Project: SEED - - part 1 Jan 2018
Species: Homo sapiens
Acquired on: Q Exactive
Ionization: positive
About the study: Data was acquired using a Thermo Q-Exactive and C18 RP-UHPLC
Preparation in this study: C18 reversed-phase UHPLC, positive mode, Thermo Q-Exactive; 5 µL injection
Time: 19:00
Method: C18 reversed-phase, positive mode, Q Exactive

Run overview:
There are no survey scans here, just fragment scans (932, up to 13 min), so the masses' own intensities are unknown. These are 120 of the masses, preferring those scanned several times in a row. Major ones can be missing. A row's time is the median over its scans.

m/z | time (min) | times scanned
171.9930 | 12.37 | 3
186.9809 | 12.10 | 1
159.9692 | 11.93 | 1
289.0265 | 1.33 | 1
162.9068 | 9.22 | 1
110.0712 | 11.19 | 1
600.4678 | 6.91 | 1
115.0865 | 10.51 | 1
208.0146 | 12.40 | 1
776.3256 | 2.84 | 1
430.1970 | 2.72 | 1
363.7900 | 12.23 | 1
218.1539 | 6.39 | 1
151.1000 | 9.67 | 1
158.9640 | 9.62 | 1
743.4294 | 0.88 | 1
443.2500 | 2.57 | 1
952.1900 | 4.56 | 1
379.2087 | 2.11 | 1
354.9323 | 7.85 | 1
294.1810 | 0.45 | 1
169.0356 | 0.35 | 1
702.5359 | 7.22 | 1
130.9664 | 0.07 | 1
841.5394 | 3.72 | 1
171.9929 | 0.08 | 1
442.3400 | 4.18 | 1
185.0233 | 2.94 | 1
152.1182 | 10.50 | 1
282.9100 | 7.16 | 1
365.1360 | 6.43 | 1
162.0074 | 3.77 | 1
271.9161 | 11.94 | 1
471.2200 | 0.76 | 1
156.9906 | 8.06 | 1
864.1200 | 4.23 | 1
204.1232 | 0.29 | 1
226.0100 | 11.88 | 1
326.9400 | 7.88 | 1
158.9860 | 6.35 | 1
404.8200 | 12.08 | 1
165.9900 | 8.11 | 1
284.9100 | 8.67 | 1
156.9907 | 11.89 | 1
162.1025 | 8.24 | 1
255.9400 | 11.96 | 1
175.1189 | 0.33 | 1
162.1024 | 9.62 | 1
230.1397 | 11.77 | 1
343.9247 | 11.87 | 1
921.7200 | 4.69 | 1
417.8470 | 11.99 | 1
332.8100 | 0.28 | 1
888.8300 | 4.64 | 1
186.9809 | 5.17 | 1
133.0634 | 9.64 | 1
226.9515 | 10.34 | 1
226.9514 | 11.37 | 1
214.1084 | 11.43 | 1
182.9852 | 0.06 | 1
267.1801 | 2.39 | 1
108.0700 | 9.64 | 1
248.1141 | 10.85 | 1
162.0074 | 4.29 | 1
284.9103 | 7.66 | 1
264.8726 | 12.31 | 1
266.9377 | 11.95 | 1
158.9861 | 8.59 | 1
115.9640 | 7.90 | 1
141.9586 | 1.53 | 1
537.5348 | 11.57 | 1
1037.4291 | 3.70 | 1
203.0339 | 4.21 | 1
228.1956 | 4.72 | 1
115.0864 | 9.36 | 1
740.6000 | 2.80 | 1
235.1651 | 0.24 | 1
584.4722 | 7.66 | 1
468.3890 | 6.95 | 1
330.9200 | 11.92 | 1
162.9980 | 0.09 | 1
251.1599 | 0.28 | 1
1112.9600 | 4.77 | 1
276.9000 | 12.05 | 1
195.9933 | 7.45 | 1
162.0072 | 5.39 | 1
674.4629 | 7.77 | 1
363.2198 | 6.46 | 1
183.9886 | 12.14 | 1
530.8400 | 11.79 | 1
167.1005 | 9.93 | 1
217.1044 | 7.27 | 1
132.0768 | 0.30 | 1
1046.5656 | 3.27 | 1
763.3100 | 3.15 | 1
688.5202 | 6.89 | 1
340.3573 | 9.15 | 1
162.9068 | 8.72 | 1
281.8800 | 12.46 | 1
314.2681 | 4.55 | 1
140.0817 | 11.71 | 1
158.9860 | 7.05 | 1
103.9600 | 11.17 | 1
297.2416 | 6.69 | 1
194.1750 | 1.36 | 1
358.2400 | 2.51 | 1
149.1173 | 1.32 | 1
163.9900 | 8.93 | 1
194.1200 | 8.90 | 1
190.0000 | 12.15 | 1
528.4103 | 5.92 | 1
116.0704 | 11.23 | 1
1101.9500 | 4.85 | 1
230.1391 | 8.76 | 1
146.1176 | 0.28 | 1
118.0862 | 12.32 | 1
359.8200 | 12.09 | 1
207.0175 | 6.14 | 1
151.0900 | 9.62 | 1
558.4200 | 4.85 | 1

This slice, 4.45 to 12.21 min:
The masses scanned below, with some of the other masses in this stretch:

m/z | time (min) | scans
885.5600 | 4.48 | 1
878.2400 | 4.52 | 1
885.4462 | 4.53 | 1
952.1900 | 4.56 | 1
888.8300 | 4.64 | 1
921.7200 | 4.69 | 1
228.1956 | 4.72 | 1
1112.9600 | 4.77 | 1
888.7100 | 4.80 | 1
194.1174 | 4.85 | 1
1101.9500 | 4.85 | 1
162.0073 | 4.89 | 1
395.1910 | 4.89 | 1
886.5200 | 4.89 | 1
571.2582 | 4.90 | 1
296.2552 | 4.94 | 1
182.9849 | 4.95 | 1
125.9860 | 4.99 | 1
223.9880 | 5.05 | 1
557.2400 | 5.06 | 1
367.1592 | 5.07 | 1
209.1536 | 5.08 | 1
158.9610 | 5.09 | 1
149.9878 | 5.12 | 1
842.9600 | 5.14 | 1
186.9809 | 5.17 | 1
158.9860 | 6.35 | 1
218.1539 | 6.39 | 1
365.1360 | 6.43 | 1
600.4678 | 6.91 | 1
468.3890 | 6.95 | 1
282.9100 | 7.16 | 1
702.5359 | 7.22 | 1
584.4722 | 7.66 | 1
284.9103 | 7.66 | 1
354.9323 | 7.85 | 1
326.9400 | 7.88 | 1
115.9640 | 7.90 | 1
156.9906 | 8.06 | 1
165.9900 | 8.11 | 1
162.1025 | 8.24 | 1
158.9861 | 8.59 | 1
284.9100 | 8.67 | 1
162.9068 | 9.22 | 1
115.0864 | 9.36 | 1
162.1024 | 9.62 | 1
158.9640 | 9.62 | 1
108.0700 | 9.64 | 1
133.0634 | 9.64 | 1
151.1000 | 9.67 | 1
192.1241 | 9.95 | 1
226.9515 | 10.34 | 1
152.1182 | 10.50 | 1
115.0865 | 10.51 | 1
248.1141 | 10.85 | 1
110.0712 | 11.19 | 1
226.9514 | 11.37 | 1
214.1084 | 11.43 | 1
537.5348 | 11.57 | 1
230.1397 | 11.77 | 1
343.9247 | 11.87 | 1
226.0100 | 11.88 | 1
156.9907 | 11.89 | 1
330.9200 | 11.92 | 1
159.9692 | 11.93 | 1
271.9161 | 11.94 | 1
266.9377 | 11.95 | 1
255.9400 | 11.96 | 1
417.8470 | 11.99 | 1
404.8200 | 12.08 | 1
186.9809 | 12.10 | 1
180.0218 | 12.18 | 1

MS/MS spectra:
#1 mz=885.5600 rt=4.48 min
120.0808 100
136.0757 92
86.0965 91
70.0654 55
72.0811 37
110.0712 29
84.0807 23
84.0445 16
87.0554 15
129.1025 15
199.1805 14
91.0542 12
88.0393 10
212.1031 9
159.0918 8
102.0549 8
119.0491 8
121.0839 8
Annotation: Low-mass fragments fit 159.0918 C10H11N2+, 136.0757 C8H10NO+, 129.1025 C6H13N2O+, 120.0808 C8H10N+, 110.0712 C5H8N3+, 102.0549 C4H8NO2+, 91.0542 C7H7+, 88.0393 C3H6NO2+, 87.0554 C3H7N2O+, 86.0965 C5H12N+, 84.0807 C5H10N+, 84.0445 C4H6NO+, 72.0811 C4H10N+, 70.0654 C4H8N+.

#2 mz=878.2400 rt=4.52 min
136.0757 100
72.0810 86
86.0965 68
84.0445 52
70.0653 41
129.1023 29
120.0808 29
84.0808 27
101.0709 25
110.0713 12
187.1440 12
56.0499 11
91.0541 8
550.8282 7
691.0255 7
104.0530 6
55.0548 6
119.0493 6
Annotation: Low-mass fragments fit 136.0757 C8H10NO+, 129.1023 C6H13N2O+, 120.0808 C8H10N+, 110.0713 C5H8N3+, 101.0709 C4H9N2O+, 91.0541 C7H7+, 86.0965 C5H12N+, 84.0808 C5H10N+, 84.0445 C4H6NO+, 72.0810 C4H10N+, 70.0653 C4H8N+, 56.0499 C3H6N+, 55.0548 C4H7+.

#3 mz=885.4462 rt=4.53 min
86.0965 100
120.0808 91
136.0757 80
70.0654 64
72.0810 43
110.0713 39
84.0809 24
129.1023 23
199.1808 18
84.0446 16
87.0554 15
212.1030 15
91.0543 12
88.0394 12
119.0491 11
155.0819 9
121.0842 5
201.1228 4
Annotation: Low-mass fragments fit 155.0819 C7H11N2O2+, 136.0757 C8H10NO+, 129.1023 C6H13N2O+, 120.0808 C8H10N+, 110.0713 C5H8N3+, 91.0543 C7H7+, 88.0394 C3H6NO2+, 87.0554 C3H7N2O+, 86.0965 C5H12N+, 84.0809 C5H10N+, 84.0446 C4H6NO+, 72.0810 C4H10N+, 70.0654 C4H8N+.

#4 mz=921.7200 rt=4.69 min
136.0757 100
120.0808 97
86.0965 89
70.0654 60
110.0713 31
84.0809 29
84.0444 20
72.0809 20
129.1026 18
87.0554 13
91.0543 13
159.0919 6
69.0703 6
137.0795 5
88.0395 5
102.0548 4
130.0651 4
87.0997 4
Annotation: Low-mass fragments fit 159.0919 C10H11N2+, 136.0757 C8H10NO+, 129.1026 C6H13N2O+, 120.0808 C8H10N+, 110.0713 C5H8N3+, 91.0543 C7H7+, 87.0554 C3H7N2O+, 86.0965 C5H12N+, 84.0809 C5H10N+, 84.0444 C4H6NO+, 72.0809 C4H10N+, 70.0654 C4H8N+, 69.0703 C5H9+.

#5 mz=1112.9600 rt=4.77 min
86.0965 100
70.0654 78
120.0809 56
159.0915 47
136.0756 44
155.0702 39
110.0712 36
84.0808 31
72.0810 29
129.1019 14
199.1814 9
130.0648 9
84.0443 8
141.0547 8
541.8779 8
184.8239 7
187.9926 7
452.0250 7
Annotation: Low-mass fragments fit 159.0915 C10H11N2+, 155.0702 C8H11O3+, 141.0547 C7H9O3+, 136.0756 C8H10NO+, 130.0648 C9H8N+, 120.0809 C8H10N+, 110.0712 C5H8N3+, 86.0965 C5H12N+, 84.0808 C5H10N+, 84.0443 C4H6NO+, 72.0810 C4H10N+, 70.0654 C4H8N+.

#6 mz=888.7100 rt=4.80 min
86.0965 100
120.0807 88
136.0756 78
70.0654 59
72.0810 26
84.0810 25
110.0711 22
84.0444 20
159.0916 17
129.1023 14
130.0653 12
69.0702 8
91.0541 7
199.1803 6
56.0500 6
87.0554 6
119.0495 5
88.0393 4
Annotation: Low-mass fragments fit 159.0916 C10H11N2+, 136.0756 C8H10NO+, 130.0653 C9H8N+, 129.1023 C6H13N2O+, 120.0807 C8H10N+, 110.0711 C5H8N3+, 91.0541 C7H7+, 87.0554 C3H7N2O+, 86.0965 C5H12N+, 84.0810 C5H10N+, 84.0444 C4H6NO+, 72.0810 C4H10N+, 70.0654 C4H8N+, 69.0702 C5H9+, 56.0500 C3H6N+.

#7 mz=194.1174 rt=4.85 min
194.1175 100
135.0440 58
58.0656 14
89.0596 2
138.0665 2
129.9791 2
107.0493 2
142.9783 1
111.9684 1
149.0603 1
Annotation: [M]+ of C11H16NO2; best candidate, uncertain: (4-carboxyphenyl)methyl-trimethylazanium, C[N+](C)(C)Cc1ccc(C(=O)O)cc1. Estimated probability 0.58.
Peak formulas, by exact mass:
  58.0656 = C3H8N+
  135.0440 = C8H7O2+ (loss of C3H9N)
  194.1175 = precursor
Ranked candidates for C11H16NO2 [M]+:
  (4-carboxyphenyl)methyl-trimethylazanium, C[N+](C)(C)Cc1ccc(C(=O)O)cc1 58%
  (3-carboxyphenyl)methyl-trimethylazanium, C[N+](C)(C)Cc1cccc(C(=O)O)c1 6%
  none of these 36%

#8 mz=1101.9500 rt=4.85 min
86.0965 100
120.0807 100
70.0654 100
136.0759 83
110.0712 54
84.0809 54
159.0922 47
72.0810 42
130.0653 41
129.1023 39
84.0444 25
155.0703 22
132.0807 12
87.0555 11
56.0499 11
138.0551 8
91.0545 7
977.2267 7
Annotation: Low-mass fragments fit 159.0922 C10H11N2+, 155.0703 C8H11O3+, 138.0551 C7H8NO2+, 136.0759 C8H10NO+, 132.0807 C9H10N+, 130.0653 C9H8N+, 129.1023 C6H13N2O+, 120.0807 C8H10N+, 110.0712 C5H8N3+, 91.0545 C7H7+, 87.0555 C3H7N2O+, 86.0965 C5H12N+, 84.0809 C5H10N+, 84.0444 C4H6NO+, 72.0810 C4H10N+, 70.0654 C4H8N+, 56.0499 C3H6N+.

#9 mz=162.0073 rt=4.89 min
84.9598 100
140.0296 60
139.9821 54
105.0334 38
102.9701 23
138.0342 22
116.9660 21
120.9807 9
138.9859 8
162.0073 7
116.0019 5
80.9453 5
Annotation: Reads as inorganic or metal-containing ion. This scan alone may not settle the call. Estimated probability 0.78.

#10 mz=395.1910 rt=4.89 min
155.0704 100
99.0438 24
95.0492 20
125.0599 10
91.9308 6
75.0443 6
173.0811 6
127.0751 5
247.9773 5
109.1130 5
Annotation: Likely formula C17H30O10 ([M+H]+, ion C17H31O10+). Estimated probability 0.78.
Peak formulas, by exact mass:
  75.0443 = C3H7O2+
  95.0492 = C6H7O+
  99.0438 = C5H7O2+
  125.0599 = C7H9O2+
  127.0751 = C7H11O2+
  155.0704 = C8H11O3+
  173.0811 = C8H13O4+
Ranked candidates for C17H30O10 [M+H]+:
  COCC1OC(OC2C3COC(O3)C(OC)C2OC)C(OC)C(OC)C1O (in silico) 10%
  COCC1OC(OC2C3COC(O3)C(O)C2OC)C(OC)C(OC)C1OC (in silico) 3%
  COCC1OC(OC2C=C(OC)C(O)OC2CO)C(OC)C(OC)C1OC 3%
  COCC1OC(OC2C3COC(O3)C(OC)C2OC)C(O)C(OC)C1OC (in silico) 3%
  none of these 81%

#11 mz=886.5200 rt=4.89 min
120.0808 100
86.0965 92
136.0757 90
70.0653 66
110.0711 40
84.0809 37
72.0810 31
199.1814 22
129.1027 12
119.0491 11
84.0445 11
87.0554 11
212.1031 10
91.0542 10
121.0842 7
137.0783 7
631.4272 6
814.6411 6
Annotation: Low-mass fragments fit 136.0757 C8H10NO+, 129.1027 C6H13N2O+, 120.0808 C8H10N+, 110.0711 C5H8N3+, 91.0542 C7H7+, 87.0554 C3H7N2O+, 86.0965 C5H12N+, 84.0809 C5H10N+, 84.0445 C4H6NO+, 72.0810 C4H10N+, 70.0653 C4H8N+.

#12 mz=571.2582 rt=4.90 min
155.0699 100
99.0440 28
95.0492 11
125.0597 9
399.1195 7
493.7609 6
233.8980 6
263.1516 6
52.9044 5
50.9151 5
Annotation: Likely formula C24H42O15 ([M+H]+, ion C24H43O15+). This scan alone may not settle the call. Estimated probability 0.70.
Peak formulas, by exact mass:
  95.0492 = C6H7O+
  99.0440 = C5H7O2+
  125.0597 = C7H9O2+
  155.0699 = C8H11O3+
Ranked candidates for C24H44O16 [M+H-H2O]+:
  COCC1OC(OC2C(COC)OC(OC3C(COC)OC(O)C(OC)C3O)C(OC)C2O)C(OC)C(O)C1O 10%
  COCC1OC(OC2C(COC)OC(OC3C(COC)OC(O)C(O)C3OC)C(O)C2OC)C(O)C(OC)C1O 4%
  COC1C(O)OC(CO)C(OC2OC(CO)C(OC3OC(CO)C(O)C(OC)C3OC)C(OC)C2OC)C1OC 3%
  none of these 83%

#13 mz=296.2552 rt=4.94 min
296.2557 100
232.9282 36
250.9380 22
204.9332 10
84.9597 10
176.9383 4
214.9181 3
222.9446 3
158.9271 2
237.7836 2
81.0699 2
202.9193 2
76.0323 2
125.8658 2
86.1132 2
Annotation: Reads as inorganic or metal-containing ion. Estimated probability 0.80.

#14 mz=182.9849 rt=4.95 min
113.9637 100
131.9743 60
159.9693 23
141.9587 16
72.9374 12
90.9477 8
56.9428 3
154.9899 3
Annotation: Reads as inorganic or metal-containing ion. Estimated probability 0.80.

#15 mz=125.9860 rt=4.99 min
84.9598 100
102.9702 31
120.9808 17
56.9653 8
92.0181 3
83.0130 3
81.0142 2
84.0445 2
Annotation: Probably not a sample metabolite as such: calcium adduct ion, CaC3H4NO2+. Estimated probability 0.65.

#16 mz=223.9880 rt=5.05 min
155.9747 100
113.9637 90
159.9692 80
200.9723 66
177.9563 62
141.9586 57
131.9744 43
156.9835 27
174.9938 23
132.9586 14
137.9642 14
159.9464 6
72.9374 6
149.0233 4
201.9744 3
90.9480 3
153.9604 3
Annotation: Reads as inorganic or metal-containing ion. Estimated probability 0.80.

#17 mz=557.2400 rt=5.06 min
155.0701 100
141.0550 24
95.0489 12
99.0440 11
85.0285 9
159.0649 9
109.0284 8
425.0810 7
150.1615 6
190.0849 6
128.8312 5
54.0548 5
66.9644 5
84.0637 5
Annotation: Low-mass fragments fit 155.0701 C8H11O3+, 141.0550 C7H9O3+, 109.0284 C6H5O2+, 99.0440 C5H7O2+, 85.0285 C4H5O2+. Ranked ion formulas (unconfirmed): C30H37O10+ 0.15.

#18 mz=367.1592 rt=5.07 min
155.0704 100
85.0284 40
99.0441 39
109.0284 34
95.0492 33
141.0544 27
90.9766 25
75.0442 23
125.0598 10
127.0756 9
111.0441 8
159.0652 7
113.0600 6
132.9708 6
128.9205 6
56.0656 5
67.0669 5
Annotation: Best ion formula, uncertain: C15H27O10+. Estimated probability 0.88.
Peak formulas, by exact mass:
  75.0442 = C3H7O2+
  85.0284 = C4H5O2+
  95.0492 = C6H7O+
  99.0441 = C5H7O2+
  109.0284 = C6H5O2+
  111.0441 = C6H7O2+
  113.0600 = C6H9O2+
  125.0598 = C7H9O2+
  127.0756 = C7H11O2+
  141.0544 = C7H9O3+
  155.0704 = C8H11O3+
  159.0652 = C7H11O4+

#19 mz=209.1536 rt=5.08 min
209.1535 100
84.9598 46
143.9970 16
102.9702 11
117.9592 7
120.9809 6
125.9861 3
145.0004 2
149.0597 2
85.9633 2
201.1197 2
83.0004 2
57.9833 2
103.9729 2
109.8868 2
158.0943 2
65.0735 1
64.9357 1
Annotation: Best ion formula, uncertain: C13H21O2+. The call may need more than this one scan.

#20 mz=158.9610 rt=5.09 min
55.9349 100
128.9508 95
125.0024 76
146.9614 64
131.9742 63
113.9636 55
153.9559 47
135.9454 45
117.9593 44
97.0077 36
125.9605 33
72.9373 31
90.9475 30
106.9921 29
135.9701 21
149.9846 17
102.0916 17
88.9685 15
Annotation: Reads as inorganic or metal-containing ion. Estimated probability 0.80.

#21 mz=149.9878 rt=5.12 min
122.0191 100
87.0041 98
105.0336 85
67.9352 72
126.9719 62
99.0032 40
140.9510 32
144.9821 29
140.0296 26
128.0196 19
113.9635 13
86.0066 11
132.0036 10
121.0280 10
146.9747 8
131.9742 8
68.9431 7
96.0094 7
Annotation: Unknown.

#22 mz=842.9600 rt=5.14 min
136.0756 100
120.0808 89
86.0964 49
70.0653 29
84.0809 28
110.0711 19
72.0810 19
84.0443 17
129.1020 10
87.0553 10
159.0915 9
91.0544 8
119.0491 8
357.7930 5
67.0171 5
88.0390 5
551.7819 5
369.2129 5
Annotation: Low-mass fragments fit 159.0915 C10H11N2+, 136.0756 C8H10NO+, 129.1020 C6H13N2O+, 120.0808 C8H10N+, 110.0711 C5H8N3+, 91.0544 C7H7+, 88.0390 C3H6NO2+, 87.0553 C3H7N2O+, 86.0964 C5H12N+, 84.0809 C5H10N+, 84.0443 C4H6NO+, 72.0810 C4H10N+, 70.0653 C4H8N+.

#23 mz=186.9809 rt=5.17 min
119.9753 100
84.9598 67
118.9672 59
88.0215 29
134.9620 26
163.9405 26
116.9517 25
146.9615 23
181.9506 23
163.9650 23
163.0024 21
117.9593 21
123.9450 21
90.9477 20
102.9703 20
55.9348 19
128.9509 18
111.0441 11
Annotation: Reads as inorganic or metal-containing ion. Estimated probability 0.80.

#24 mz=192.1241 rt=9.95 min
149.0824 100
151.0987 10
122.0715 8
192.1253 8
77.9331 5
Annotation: Likely formula C9H13N5 ([M+H]+, ion C9H14N5+). Estimated probability 0.90.
Peak formulas, by exact mass:
  122.0715 = C6H8N3+ (loss of C3H6N2)
  149.0824 = C7H9N4+ (loss of C2H5N)
  151.0987 = C7H11N4+ (loss of C2H3N)
  192.1253 = precursor

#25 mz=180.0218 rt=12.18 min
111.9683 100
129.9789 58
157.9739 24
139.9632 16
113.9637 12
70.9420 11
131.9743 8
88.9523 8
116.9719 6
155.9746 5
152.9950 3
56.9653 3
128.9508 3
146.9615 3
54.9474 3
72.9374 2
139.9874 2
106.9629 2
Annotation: Reads as inorganic or metal-containing ion. Estimated probability 0.80.

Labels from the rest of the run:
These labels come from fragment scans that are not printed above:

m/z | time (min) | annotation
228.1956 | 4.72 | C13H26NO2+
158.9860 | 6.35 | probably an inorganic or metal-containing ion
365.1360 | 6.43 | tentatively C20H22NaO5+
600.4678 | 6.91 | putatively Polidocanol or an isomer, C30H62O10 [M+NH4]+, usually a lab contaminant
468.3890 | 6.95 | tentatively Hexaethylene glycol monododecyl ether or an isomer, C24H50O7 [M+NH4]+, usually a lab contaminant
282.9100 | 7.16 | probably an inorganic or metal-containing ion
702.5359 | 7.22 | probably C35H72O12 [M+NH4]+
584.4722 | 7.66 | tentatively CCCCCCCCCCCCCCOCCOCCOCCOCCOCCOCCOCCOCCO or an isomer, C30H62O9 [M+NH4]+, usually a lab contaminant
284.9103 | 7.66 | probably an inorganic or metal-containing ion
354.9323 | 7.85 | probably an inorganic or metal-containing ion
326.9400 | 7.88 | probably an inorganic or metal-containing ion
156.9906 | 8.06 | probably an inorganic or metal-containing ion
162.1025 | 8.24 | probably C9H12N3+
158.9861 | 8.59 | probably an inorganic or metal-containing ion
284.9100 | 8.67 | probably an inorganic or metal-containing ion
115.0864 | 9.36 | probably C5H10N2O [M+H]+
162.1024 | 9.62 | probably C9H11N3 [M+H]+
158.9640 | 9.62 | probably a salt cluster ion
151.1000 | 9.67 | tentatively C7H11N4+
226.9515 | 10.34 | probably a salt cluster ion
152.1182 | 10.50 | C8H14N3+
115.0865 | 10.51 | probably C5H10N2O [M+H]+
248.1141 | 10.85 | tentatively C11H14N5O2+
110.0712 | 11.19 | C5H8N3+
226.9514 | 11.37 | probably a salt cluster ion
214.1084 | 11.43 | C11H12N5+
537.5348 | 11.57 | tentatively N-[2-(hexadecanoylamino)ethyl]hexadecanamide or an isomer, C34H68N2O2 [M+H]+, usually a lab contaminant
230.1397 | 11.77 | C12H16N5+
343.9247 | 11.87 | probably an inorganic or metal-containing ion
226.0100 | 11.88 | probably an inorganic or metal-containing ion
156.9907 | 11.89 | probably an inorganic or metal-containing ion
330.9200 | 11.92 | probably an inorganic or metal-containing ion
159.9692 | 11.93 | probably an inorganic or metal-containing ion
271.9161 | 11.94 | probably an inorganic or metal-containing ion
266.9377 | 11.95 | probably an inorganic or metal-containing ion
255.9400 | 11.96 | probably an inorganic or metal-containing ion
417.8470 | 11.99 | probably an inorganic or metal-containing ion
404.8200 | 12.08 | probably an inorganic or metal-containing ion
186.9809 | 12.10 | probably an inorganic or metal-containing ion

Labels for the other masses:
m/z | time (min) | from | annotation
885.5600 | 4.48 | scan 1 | unknown
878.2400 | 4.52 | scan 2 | unknown
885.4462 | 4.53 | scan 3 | unknown
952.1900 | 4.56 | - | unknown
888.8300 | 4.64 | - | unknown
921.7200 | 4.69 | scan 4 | unknown
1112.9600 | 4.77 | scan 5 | unknown
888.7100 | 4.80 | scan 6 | unknown
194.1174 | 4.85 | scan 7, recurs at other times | tentatively (4-carboxyphenyl)methyl-trimethylazanium, C11H16NO2 [M]+, usually a lab contaminant (perhaps background, or a peak's tail)
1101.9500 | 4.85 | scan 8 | unknown
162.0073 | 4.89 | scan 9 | probably an inorganic or metal-containing ion
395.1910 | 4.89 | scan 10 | probably C17H30O10 [M+H]+
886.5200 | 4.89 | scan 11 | unknown
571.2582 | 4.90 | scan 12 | probably C24H42O15 [M+H]+
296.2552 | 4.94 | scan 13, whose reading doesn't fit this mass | unknown
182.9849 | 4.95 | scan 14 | probably an inorganic or metal-containing ion
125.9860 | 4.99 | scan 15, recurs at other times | probably a calcium adduct ion (perhaps background, or a peak's tail)
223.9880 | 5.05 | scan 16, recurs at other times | probably an inorganic or metal-containing ion (perhaps background, or a peak's tail)
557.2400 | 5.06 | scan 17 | unknown
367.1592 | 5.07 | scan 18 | tentatively C15H27O10+
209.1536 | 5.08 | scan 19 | tentatively C13H21O2+
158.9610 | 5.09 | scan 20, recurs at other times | probably an inorganic or metal-containing ion (perhaps background, or a peak's tail)
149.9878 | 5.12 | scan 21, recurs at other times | unknown (perhaps background, or a peak's tail)
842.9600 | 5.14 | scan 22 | unknown
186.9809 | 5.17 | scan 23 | probably an inorganic or metal-containing ion
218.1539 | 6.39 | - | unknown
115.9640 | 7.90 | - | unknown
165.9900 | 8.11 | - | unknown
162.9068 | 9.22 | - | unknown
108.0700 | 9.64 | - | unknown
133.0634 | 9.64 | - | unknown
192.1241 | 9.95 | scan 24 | probably C9H13N5 [M+H]+
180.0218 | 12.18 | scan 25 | probably an inorganic or metal-containing ion